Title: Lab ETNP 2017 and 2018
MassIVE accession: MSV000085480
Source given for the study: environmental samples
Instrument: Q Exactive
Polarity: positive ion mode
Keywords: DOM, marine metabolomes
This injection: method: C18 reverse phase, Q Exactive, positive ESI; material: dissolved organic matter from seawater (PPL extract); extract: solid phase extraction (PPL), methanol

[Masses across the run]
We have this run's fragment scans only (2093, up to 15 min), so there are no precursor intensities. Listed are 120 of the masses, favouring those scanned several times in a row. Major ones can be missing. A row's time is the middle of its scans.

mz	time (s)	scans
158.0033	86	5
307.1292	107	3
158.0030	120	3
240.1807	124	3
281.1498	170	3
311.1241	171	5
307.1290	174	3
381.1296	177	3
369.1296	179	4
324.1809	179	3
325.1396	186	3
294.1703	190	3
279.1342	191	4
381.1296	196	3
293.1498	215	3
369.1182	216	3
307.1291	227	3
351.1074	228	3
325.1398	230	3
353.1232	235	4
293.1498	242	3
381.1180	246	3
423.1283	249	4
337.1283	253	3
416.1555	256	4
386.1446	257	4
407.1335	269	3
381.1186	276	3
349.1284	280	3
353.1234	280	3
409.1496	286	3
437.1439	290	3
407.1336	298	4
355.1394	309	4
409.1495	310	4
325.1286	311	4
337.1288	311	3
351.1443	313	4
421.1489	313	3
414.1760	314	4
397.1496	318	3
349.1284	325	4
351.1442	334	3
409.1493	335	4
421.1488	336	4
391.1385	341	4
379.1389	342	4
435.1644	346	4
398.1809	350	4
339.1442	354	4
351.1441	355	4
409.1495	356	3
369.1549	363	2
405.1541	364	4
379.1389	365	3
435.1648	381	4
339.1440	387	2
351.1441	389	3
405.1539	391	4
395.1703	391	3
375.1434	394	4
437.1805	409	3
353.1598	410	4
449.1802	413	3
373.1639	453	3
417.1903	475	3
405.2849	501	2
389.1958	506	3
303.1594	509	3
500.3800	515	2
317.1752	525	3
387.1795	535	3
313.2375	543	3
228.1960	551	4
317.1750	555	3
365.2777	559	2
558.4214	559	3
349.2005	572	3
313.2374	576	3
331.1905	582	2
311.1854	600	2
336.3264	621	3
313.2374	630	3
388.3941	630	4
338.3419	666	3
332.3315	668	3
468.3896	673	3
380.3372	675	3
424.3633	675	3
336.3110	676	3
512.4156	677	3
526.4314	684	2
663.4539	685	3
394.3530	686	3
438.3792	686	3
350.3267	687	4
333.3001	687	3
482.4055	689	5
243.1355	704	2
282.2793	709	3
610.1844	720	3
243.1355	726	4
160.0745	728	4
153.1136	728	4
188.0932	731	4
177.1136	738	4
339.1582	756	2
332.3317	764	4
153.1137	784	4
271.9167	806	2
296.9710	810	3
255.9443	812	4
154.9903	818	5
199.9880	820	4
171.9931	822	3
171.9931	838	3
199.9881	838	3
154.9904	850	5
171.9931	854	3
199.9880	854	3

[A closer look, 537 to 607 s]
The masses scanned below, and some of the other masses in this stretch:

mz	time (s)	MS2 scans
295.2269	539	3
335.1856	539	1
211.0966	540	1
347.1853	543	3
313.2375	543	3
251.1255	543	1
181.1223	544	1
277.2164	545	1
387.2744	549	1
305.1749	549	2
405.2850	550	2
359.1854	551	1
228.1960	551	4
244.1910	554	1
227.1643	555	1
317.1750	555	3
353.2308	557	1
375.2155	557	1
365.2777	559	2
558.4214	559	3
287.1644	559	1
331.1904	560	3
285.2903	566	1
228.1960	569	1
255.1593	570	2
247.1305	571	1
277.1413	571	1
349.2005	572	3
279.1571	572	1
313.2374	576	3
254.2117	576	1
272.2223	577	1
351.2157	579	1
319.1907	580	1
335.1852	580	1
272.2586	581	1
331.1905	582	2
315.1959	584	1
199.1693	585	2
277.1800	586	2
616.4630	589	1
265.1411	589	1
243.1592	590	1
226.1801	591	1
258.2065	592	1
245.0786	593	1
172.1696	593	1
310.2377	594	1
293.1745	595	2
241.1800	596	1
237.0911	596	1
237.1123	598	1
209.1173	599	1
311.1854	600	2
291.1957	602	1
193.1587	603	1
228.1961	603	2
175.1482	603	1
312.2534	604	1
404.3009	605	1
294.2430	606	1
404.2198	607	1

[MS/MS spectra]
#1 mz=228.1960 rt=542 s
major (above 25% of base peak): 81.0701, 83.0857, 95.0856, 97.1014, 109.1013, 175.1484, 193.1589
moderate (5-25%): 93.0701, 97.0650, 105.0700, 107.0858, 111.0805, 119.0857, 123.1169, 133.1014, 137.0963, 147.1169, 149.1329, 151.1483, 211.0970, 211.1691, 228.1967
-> The ion is C13H26NO2+. (p = 1.00).
Peak formulas, by exact mass:
  81.0701 = C6H9+
  83.0857 = C6H11+
  93.0701 = C7H9+
  95.0856 = C7H11+
  97.0650 = C6H9O+
  97.1014 = C7H13+
  105.0700 = C8H9+
  107.0858 = C8H11+
  109.1013 = C8H13+
  111.0805 = C7H11O+
  119.0857 = C9H11+
  123.1169 = C9H15+
  133.1014 = C10H13+
  147.1169 = C11H15+
  149.1329 = C11H17+
  151.1483 = C11H19+
  175.1484 = C13H19+
  193.1589 = C13H21O+
  211.1691 = C13H23O2+
  228.1967 = C13H26NO2+ precursor

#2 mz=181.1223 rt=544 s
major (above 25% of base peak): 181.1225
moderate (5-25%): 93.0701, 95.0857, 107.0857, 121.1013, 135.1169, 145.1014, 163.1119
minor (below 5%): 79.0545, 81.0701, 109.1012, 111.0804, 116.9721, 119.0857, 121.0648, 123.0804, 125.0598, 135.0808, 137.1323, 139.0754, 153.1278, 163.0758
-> Level 2: Dihydroactinidiolide | C11H16O2 | [M+H]+ | CC1(C)CCCC2(C)OC(=O)C=C12.
Peak formulas, by exact mass:
  79.0545 = C6H7+
  81.0701 = C6H9+
  93.0701 = C7H9+
  95.0857 = C7H11+
  107.0857 = C8H11+
  109.1012 = C8H13+
  119.0857 = C9H11+
  121.0648 = C8H9O+
  121.1013 = C9H13+
  123.0804 = C8H11O+
  125.0598 = C7H9O2+
  135.1169 = C10H15+
  137.1323 = C10H17+
  139.0754 = C8H11O2+
  145.1014 = C11H13+
  153.1278 = C10H17O+
  163.1119 = C11H15O+
  181.1225 = C11H17O2+ precursor

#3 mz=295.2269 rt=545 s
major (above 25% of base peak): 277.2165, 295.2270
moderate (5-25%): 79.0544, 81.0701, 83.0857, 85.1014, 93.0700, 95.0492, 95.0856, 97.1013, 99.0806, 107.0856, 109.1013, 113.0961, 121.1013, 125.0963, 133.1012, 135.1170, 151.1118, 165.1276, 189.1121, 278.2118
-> The ion is C18H31O3+. (p = 1.00).
Peak formulas, by exact mass:
  79.0544 = C6H7+
  81.0701 = C6H9+
  83.0857 = C6H11+
  85.1014 = C6H13+
  93.0700 = C7H9+
  95.0492 = C6H7O+
  95.0856 = C7H11+
  97.1013 = C7H13+
  99.0806 = C6H11O+
  107.0856 = C8H11+
  109.1013 = C8H13+
  113.0961 = C7H13O+
  121.1013 = C9H13+
  125.0963 = C8H13O+
  133.1012 = C10H13+
  135.1170 = C10H15+
  151.1118 = C10H15O+
  165.1276 = C11H17O+
  277.2165 = C18H29O2+
  295.2270 = C18H31O3+ precursor

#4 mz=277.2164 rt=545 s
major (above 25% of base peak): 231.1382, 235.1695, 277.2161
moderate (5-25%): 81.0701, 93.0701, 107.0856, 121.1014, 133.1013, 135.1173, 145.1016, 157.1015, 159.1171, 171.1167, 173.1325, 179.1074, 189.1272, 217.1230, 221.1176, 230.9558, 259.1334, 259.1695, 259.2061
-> The ion is C18H29O2+. (p = 1.00).
Peak formulas, by exact mass:
  81.0701 = C6H9+
  93.0701 = C7H9+
  107.0856 = C8H11+
  121.1014 = C9H13+
  133.1013 = C10H13+
  135.1173 = C10H15+
  145.1016 = C11H13+
  159.1171 = C12H15+
  173.1325 = C13H17+
  179.1074 = C11H15O2+
  189.1272 = C13H17O+
  235.1695 = C15H23O2+
  259.2061 = C18H27O+
  277.2161 = C18H29O2+ precursor

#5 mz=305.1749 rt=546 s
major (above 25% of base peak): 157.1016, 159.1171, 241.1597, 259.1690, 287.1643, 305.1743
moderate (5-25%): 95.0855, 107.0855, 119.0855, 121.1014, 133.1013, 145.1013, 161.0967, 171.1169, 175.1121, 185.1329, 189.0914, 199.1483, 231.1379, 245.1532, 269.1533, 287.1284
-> The ion is C18H25O4+. (p = 1.00).
Peak formulas, by exact mass:
  95.0855 = C7H11+
  107.0855 = C8H11+
  119.0855 = C9H11+
  121.1014 = C9H13+
  133.1013 = C10H13+
  145.1013 = C11H13+
  157.1016 = C12H13+
  159.1171 = C12H15+
  161.0967 = C11H13O+
  171.1169 = C13H15+
  175.1121 = C12H15O+
  185.1329 = C14H17+
  189.0914 = C12H13O2+
  199.1483 = C15H19+
  231.1379 = C15H19O2+
  241.1597 = C17H21O+
  245.1532 = C16H21O2+
  259.1690 = C17H23O2+
  269.1533 = C18H21O2+
  287.1643 = C18H23O3+
  305.1743 = C18H25O4+ precursor

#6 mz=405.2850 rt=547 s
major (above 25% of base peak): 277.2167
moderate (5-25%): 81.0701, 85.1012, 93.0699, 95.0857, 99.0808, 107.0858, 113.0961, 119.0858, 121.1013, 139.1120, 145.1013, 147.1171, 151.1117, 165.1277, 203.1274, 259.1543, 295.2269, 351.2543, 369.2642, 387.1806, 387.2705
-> A weak lead: MG 18:1;O3, C21H40O7, [M+H]+. (p = 0.53).
Peak formulas, by exact mass:
  81.0701 = C6H9+
  85.1012 = C6H13+
  93.0699 = C7H9+
  95.0857 = C7H11+
  99.0808 = C6H11O+
  107.0858 = C8H11+
  113.0961 = C7H13O+
  119.0858 = C9H11+
  121.1013 = C9H13+
  139.1120 = C9H15O+
  145.1013 = C11H13+
  147.1171 = C11H15+
  151.1117 = C10H15O+
  165.1277 = C11H17O+
  203.1274 = C10H19O4+
  259.1543 = C13H23O5+
  277.2167 = C18H29O2+
  295.2269 = C18H31O3+
  351.2543 = C21H35O4+
  369.2642 = C21H37O5+

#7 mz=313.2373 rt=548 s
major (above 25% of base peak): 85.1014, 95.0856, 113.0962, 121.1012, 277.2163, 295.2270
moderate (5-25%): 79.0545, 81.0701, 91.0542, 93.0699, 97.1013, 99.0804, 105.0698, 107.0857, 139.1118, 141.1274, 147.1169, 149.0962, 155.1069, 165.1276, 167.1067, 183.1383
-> The ion is C18H33O4+. (p = 0.99).
Peak formulas, by exact mass:
  79.0545 = C6H7+
  81.0701 = C6H9+
  85.1014 = C6H13+
  91.0542 = C7H7+
  93.0699 = C7H9+
  95.0856 = C7H11+
  97.1013 = C7H13+
  99.0804 = C6H11O+
  105.0698 = C8H9+
  107.0857 = C8H11+
  113.0962 = C7H13O+
  121.1012 = C9H13+
  139.1118 = C9H15O+
  141.1274 = C9H17O+
  147.1169 = C11H15+
  149.0962 = C10H13O+
  155.1069 = C9H15O2+
  165.1276 = C11H17O+
  167.1067 = C10H15O2+
  183.1383 = C11H19O2+
  277.2163 = C18H29O2+
  295.2270 = C18H31O3+
Ranked candidates for C18H32O4 [M+H]+:
  10,12-dioxooctadecanoic acid, CCCCCCC(=O)CC(=O)CCCCCCCCC(=O)O, p=13%
  not listed, p=87%

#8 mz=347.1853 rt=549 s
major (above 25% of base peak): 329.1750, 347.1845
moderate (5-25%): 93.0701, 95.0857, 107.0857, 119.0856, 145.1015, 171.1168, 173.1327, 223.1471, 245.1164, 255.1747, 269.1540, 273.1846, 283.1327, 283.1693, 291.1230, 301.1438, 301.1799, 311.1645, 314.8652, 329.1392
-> The ion is C20H27O5+. (p = 0.99).
Peak formulas, by exact mass:
  93.0701 = C7H9+
  95.0857 = C7H11+
  107.0857 = C8H11+
  119.0856 = C9H11+
  145.1015 = C11H13+
  171.1168 = C13H15+
  173.1327 = C13H17+
  255.1747 = C18H23O+
  269.1540 = C18H21O2+
  273.1846 = C18H25O2+
  283.1327 = C18H19O3+
  283.1693 = C19H23O2+
  291.1230 = C16H19O5+
  301.1438 = C18H21O4+
  301.1799 = C19H25O3+
  311.1645 = C20H23O3+
  329.1750 = C20H25O4+
  347.1845 = C20H27O5+ precursor

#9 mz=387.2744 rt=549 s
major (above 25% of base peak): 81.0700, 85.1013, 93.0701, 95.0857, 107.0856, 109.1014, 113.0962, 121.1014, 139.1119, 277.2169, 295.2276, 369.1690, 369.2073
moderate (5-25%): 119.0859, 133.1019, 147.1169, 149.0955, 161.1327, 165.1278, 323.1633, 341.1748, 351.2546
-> Appears at about the same time as scan 6, and the two masses fit one molecule, C21H40O7, as [M+H]+ there and [M+H-H2O]+ here. That would make the ion C21H39O6+.
Peak formulas, by exact mass:
  81.0700 = C6H9+
  85.1013 = C6H13+
  93.0701 = C7H9+
  95.0857 = C7H11+
  107.0856 = C8H11+
  109.1014 = C8H13+
  113.0962 = C7H13O+
  119.0859 = C9H11+
  121.1014 = C9H13+
  133.1019 = C10H13+
  139.1119 = C9H15O+
  147.1169 = C11H15+
  149.0955 = C10H13O+
  161.1327 = C12H17+
  165.1278 = C11H17O+
  277.2169 = C18H29O2+
  295.2276 = C18H31O3+

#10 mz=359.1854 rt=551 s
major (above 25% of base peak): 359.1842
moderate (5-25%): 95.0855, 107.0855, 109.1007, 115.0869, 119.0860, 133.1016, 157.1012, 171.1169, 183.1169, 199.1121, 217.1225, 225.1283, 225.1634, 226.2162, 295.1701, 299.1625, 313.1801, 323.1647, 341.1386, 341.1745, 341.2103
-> The ion is C21H27O5+. Possibly formed in the source. (p = 1.00).
Peak formulas, by exact mass:
  95.0855 = C7H11+
  107.0855 = C8H11+
  109.1007 = C8H13+
  119.0860 = C9H11+
  133.1016 = C10H13+
  157.1012 = C12H13+
  171.1169 = C13H15+
  183.1169 = C14H15+
  199.1121 = C14H15O+
  217.1225 = C14H17O2+
  225.1283 = C16H17O+
  225.1634 = C17H21+
  295.1701 = C20H23O2+
  313.1801 = C20H25O3+
  323.1647 = C21H23O3+
  341.1745 = C21H25O4+
  359.1842 = C21H27O5+ precursor

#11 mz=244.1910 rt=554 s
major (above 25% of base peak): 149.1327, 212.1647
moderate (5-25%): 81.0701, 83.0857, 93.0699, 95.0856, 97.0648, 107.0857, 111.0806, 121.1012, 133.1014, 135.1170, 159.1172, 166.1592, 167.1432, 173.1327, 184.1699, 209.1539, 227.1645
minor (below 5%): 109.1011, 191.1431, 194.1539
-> The ion is C13H26NO3+. (p = 1.00). Class: Fatty Acyls.
Peak formulas, by exact mass:
  81.0701 = C6H9+
  83.0857 = C6H11+
  93.0699 = C7H9+
  95.0856 = C7H11+
  97.0648 = C6H9O+
  107.0857 = C8H11+
  109.1011 = C8H13+
  111.0806 = C7H11O+
  121.1012 = C9H13+
  133.1014 = C10H13+
  135.1170 = C10H15+
  149.1327 = C11H17+
  159.1172 = C12H15+
  166.1592 = C11H20N+
  167.1432 = C11H19O+
  173.1327 = C13H17+
  184.1699 = C11H22NO+
  191.1431 = C13H19O+
  194.1539 = C12H20NO+
  209.1539 = C13H21O2+
  212.1647 = C12H22NO2+
  227.1645 = C13H23O3+

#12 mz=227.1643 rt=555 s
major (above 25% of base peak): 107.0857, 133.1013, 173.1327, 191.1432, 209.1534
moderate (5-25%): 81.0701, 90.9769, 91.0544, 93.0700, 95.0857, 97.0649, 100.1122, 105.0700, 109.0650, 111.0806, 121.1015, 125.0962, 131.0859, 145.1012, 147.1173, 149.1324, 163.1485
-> The ion is C13H23O3+. (p = 1.00).
Peak formulas, by exact mass:
  81.0701 = C6H9+
  91.0544 = C7H7+
  93.0700 = C7H9+
  95.0857 = C7H11+
  97.0649 = C6H9O+
  105.0700 = C8H9+
  107.0857 = C8H11+
  109.0650 = C7H9O+
  111.0806 = C7H11O+
  121.1015 = C9H13+
  125.0962 = C8H13O+
  131.0859 = C10H11+
  133.1013 = C10H13+
  145.1012 = C11H13+
  147.1173 = C11H15+
  149.1324 = C11H17+
  163.1485 = C12H19+
  173.1327 = C13H17+
  191.1432 = C13H19O+
  209.1534 = C13H21O2+

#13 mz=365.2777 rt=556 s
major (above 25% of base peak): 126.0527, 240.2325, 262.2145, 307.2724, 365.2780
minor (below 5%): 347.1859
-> [M+Na]+ of C19H38N2O3: Lauramidopropyl betaine, CCCCCCCCCCCC(=O)NCCC[N+](C)(C)CC(=O)[O-], or an isomer much like it. (p = 0.94).
Peak formulas, by exact mass:
  126.0527 = C4H9NNaO2+
  240.2325 = C15H30NO+
  262.2145 = C15H29NNaO+
  307.2724 = C17H36N2NaO+
  365.2780 = C19H38N2NaO3+ precursor

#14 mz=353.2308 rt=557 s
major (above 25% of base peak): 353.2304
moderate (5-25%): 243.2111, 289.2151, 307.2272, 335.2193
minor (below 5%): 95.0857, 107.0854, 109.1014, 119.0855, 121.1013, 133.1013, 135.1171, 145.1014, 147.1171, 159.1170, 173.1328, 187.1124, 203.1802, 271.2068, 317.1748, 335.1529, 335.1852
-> Neutral losses: H2O to 335.2193, CH2O2 + H2O to 289.2151. Low-mass fragments fit 173.1328 C13H17+, 159.1170 C12H15+, 147.1171 C11H15+, 145.1014 C11H13+, 135.1171 C10H15+, 133.1013 C10H13+, 121.1013 C9H13+, 119.0855 C9H11+, 109.1014 C8H13+, 107.0854 C8H11+, 95.0857 C7H11+. No formula scored well. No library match.

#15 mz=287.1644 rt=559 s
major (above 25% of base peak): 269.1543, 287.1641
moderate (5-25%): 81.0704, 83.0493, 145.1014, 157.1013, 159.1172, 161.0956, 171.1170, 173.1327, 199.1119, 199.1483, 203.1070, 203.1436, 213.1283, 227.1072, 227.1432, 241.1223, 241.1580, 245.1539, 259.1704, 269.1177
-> The ion is C18H23O3+. (p = 0.99).
Peak formulas, by exact mass:
  81.0704 = C6H9+
  83.0493 = C5H7O+
  145.1014 = C11H13+
  157.1013 = C12H13+
  159.1172 = C12H15+
  161.0956 = C11H13O+
  171.1170 = C13H15+
  173.1327 = C13H17+
  199.1119 = C14H15O+
  199.1483 = C15H19+
  203.1070 = C13H15O2+
  203.1436 = C14H19O+
  213.1283 = C15H17O+
  227.1072 = C15H15O2+
  227.1432 = C16H19O+
  241.1223 = C16H17O2+
  241.1580 = C17H21O+
  245.1539 = C16H21O2+
  259.1704 = C17H23O2+
  269.1543 = C18H21O2+
  287.1641 = C18H23O3+ precursor
Ranked candidates for C18H24O4 [M+H-H2O]+:
  CC(C=CC1(O)C(C)=C(C2CC2)C(=O)CC1(C)C)=CC(=O)O, p=10%
  C=CCC1=C(C)C(O)(C=CC(C)=CC(=O)O)C(C)(C)CC1=O, p=3%
  not listed, p=87%

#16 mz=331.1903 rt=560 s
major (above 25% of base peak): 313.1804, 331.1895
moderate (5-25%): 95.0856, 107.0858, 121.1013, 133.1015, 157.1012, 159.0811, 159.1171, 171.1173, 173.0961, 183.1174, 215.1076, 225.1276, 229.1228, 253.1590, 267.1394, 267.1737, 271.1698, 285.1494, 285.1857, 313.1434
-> The ion is C20H27O4+. (p = 1.00).
Peak formulas, by exact mass:
  95.0856 = C7H11+
  107.0858 = C8H11+
  121.1013 = C9H13+
  133.1015 = C10H13+
  157.1012 = C12H13+
  159.0811 = C11H11O+
  159.1171 = C12H15+
  171.1173 = C13H15+
  173.0961 = C12H13O+
  183.1174 = C14H15+
  215.1076 = C14H15O2+
  225.1276 = C16H17O+
  229.1228 = C15H17O2+
  253.1590 = C18H21O+
  267.1737 = C19H23O+
  271.1698 = C18H23O2+
  285.1494 = C18H21O3+
  285.1857 = C19H25O2+
  313.1804 = C20H25O3+
  331.1895 = C20H27O4+ precursor

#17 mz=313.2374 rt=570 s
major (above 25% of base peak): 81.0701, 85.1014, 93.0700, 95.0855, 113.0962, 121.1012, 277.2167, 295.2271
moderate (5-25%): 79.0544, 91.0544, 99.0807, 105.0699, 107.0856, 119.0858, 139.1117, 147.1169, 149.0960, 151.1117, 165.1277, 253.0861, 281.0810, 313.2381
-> The ion is C18H33O4+. (p = 0.99).
Peak formulas, by exact mass:
  79.0544 = C6H7+
  81.0701 = C6H9+
  85.1014 = C6H13+
  91.0544 = C7H7+
  93.0700 = C7H9+
  95.0855 = C7H11+
  99.0807 = C6H11O+
  105.0699 = C8H9+
  107.0856 = C8H11+
  113.0962 = C7H13O+
  119.0858 = C9H11+
  121.1012 = C9H13+
  139.1117 = C9H15O+
  147.1169 = C11H15+
  149.0960 = C10H13O+
  151.1117 = C10H15O+
  165.1277 = C11H17O+
  277.2167 = C18H29O2+
  295.2271 = C18H31O3+
  313.2381 = C18H33O4+ precursor

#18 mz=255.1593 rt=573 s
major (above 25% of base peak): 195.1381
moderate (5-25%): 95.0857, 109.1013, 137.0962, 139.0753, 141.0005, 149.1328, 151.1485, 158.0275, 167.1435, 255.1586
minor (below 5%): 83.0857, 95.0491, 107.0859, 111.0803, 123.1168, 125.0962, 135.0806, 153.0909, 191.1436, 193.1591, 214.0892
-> The ion is C14H23O4+. (p = 0.99).
Peak formulas, by exact mass:
  95.0857 = C7H11+
  109.1013 = C8H13+
  125.0962 = C8H13O+
  137.0962 = C9H13O+
  139.0753 = C8H11O2+
  149.1328 = C11H17+
  151.1485 = C11H19+
  167.1435 = C11H19O+
  191.1436 = C13H19O+
  193.1591 = C13H21O+
  195.1381 = C12H19O2+
  255.1586 = C14H23O4+ precursor

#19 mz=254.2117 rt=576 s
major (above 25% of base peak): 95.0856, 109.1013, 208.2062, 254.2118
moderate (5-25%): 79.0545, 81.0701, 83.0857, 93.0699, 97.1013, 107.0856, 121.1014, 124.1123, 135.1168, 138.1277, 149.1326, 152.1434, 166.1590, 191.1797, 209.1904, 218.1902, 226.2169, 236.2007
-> The ion is C15H28NO2+. (p = 0.99).
Peak formulas, by exact mass:
  79.0545 = C6H7+
  81.0701 = C6H9+
  83.0857 = C6H11+
  93.0699 = C7H9+
  95.0856 = C7H11+
  97.1013 = C7H13+
  107.0856 = C8H11+
  109.1013 = C8H13+
  121.1014 = C9H13+
  124.1123 = C8H14N+
  135.1168 = C10H15+
  138.1277 = C9H16N+
  149.1326 = C11H17+
  152.1434 = C10H18N+
  166.1590 = C11H20N+
  191.1797 = C14H23+
  208.2062 = C14H26N+
  209.1904 = C14H25O+
  218.1902 = C15H24N+
  226.2169 = C14H28NO+
  236.2007 = C15H26NO+
  254.2118 = C15H28NO2+ precursor

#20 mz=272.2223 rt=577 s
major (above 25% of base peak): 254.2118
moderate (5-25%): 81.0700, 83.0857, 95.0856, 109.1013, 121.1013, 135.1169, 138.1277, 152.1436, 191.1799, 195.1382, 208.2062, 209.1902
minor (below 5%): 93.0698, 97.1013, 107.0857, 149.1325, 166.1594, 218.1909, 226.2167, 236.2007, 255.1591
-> Ion C15H30NO3+, likely [M+H]+ of C15H29NO3; structure open. (p = 0.98).
Peak formulas, by exact mass:
  81.0700 = C6H9+
  83.0857 = C6H11+
  95.0856 = C7H11+
  107.0857 = C8H11+
  109.1013 = C8H13+
  121.1013 = C9H13+
  135.1169 = C10H15+
  138.1277 = C9H16N+
  152.1436 = C10H18N+
  166.1594 = C11H20N+
  191.1799 = C14H23+
  195.1382 = C12H19O2+
  208.2062 = C14H26N+
  209.1902 = C14H25O+
  218.1909 = C15H24N+
  226.2167 = C14H28NO+
  236.2007 = C15H26NO+
  254.2118 = C15H28NO2+
Ranked candidates for C15H29NO3 [M+H]+:
  15-amino-15-oxopentadecanoic acid, NC(=O)CCCCCCCCCCCCCC(=O)O (in silico), p=16%
  not listed, p=84%

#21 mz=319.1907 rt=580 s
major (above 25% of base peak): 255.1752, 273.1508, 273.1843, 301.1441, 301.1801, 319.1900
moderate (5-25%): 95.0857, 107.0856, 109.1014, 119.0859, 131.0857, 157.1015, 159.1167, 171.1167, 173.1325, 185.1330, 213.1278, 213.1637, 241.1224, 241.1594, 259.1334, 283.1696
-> The ion is C19H27O4+. (p = 1.00).
Peak formulas, by exact mass:
  95.0857 = C7H11+
  107.0856 = C8H11+
  109.1014 = C8H13+
  119.0859 = C9H11+
  131.0857 = C10H11+
  157.1015 = C12H13+
  159.1167 = C12H15+
  171.1167 = C13H15+
  173.1325 = C13H17+
  185.1330 = C14H17+
  213.1278 = C15H17O+
  213.1637 = C16H21+
  241.1224 = C16H17O2+
  241.1594 = C17H21O+
  255.1752 = C18H23O+
  259.1334 = C16H19O3+
  273.1843 = C18H25O2+
  283.1696 = C19H23O2+
  301.1801 = C19H25O3+
  319.1900 = C19H27O4+ precursor

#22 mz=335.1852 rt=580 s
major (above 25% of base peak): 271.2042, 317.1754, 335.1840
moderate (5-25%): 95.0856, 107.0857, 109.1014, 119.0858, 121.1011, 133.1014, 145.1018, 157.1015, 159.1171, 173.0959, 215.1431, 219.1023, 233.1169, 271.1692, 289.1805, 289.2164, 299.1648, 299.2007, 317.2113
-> The ion is C19H27O5+. (p = 0.99).
Peak formulas, by exact mass:
  95.0856 = C7H11+
  107.0857 = C8H11+
  109.1014 = C8H13+
  119.0858 = C9H11+
  121.1011 = C9H13+
  133.1014 = C10H13+
  145.1018 = C11H13+
  157.1015 = C12H13+
  159.1171 = C12H15+
  173.0959 = C12H13O+
  215.1431 = C15H19O+
  219.1023 = C13H15O3+
  233.1169 = C14H17O3+
  271.1692 = C18H23O2+
  289.1805 = C18H25O3+
  299.1648 = C19H23O3+
  317.1754 = C19H25O4+
  335.1840 = C19H27O5+ precursor

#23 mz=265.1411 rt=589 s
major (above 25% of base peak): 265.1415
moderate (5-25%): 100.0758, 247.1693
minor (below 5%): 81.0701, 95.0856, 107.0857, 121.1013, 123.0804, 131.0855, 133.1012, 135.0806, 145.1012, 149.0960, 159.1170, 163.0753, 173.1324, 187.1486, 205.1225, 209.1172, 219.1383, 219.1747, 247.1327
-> Best ion formula, uncertain: C13H22NaO4+.

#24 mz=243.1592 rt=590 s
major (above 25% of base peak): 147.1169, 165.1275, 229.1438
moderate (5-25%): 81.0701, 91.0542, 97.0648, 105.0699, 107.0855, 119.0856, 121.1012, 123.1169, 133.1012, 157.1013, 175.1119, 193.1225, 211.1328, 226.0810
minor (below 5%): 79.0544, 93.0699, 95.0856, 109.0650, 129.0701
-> A weak lead: FA 12:2;O2 methyl ester, C13H22O4, [M+H]+. (p = 0.55).
Peak formulas, by exact mass:
  81.0701 = C6H9+
  91.0542 = C7H7+
  95.0856 = C7H11+
  97.0648 = C6H9O+
  105.0699 = C8H9+
  107.0855 = C8H11+
  109.0650 = C7H9O+
  119.0856 = C9H11+
  121.1012 = C9H13+
  123.1169 = C9H15+
  133.1012 = C10H13+
  147.1169 = C11H15+
  157.1013 = C12H13+
  165.1275 = C11H17O+
  175.1119 = C12H15O+
  193.1225 = C12H17O2+
  211.1328 = C12H19O3+
  229.1438 = C12H21O4+

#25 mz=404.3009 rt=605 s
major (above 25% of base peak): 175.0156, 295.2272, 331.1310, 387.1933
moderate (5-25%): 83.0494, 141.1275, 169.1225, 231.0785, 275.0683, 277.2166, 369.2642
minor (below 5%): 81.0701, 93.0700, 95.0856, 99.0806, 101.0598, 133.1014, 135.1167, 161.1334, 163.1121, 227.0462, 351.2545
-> Neutral losses: H2O + NH3 to 369.2642. Low-mass fragments fit 169.1225 C10H17O2+, 141.1275 C9H17O+, 83.0494 C5H7O+. No formula scored well. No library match.

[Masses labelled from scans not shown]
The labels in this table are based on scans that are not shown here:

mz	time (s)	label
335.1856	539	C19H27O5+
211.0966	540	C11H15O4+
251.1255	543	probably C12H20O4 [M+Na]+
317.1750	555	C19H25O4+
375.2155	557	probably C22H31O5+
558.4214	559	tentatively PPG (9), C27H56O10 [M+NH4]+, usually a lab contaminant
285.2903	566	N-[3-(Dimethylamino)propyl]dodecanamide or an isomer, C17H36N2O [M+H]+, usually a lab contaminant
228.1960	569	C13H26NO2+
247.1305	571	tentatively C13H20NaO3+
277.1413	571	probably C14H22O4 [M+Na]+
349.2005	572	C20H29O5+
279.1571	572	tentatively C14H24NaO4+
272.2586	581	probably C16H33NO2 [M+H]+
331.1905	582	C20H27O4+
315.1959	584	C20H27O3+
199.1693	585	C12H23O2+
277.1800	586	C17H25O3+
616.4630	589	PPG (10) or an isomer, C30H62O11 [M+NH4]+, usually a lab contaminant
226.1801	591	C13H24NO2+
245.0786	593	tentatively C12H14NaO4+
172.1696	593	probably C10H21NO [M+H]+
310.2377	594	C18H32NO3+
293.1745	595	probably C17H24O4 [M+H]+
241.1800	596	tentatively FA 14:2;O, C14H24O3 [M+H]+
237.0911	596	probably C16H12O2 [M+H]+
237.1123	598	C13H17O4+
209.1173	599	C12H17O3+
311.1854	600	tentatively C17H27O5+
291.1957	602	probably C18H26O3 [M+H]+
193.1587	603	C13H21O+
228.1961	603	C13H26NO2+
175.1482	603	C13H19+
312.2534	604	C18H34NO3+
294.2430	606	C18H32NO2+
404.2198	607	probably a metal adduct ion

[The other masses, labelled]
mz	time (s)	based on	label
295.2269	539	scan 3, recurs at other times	C18H31O3+ (perhaps background, or a peak's tail)
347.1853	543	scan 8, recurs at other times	C20H27O5+ (perhaps background, or a peak's tail)
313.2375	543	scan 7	C18H33O4+
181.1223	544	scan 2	putatively Dihydroactinidiolide, C11H16O2 [M+H]+
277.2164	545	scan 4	C18H29O2+
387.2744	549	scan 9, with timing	probably [M+H-H2O]+ of the molecule that gives 405.2850 (tentatively MG 18:1;O3)
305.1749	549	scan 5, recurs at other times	C18H25O4+ (perhaps background, or a peak's tail)
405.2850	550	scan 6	tentatively MG 18:1;O3, C21H40O7 [M+H]+
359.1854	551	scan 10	C21H27O5+
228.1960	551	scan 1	C13H26NO2+
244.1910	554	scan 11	C13H26NO3+
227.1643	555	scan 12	C13H23O3+
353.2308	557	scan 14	unknown
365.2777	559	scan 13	Lauramidopropyl betaine or an isomer, C19H38N2O3 [M+Na]+, usually a lab contaminant
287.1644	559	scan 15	C18H23O3+
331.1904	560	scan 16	C20H27O4+
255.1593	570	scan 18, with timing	probably [M+H]+ of the molecule that gives 277.1413 (C14H22O4)
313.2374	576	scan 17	C18H33O4+
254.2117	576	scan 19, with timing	probably [M+H-H2O]+ of the molecule that gives 272.2223 (C15H29NO3)
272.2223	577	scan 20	probably C15H29NO3 [M+H]+
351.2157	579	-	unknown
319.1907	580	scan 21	C19H27O4+
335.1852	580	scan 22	C19H27O5+
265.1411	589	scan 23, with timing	probably [M+Na]+ of the molecule that gives 243.1592 (tentatively FA 12:2;O2 methyl ester)
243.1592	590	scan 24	tentatively FA 12:2;O2 methyl ester, C13H22O4 [M+H]+
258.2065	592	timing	probably [M+NH4]+ of the molecule that gives 241.1800 (tentatively FA 14:2;O)
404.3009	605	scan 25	unknown

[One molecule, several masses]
- At 550 s, 2 masses probably come from one molecule, tentatively MG 18:1;O3 (C21H40O7): 405.2850 [M+H]+ and 387.2744 [M+H-H2O]+.
- At 571 s, 2 masses probably come from one molecule, C14H22O4: 277.1413 [M+Na]+ and 255.1593 [M+H]+.
- At 577 s, 2 masses probably come from one molecule, C15H29NO3: 272.2223 [M+H]+ and 254.2117 [M+H-H2O]+.
- At 590 s, 2 masses probably come from one molecule, tentatively FA 12:2;O2 methyl ester (C13H22O4): 243.1592 [M+H]+ and 265.1411 [M+Na]+.
- At 596 s, 2 masses probably come from one molecule, tentatively FA 14:2;O (C14H24O3): 241.1800 [M+H]+ and 258.2065 [M+NH4]+.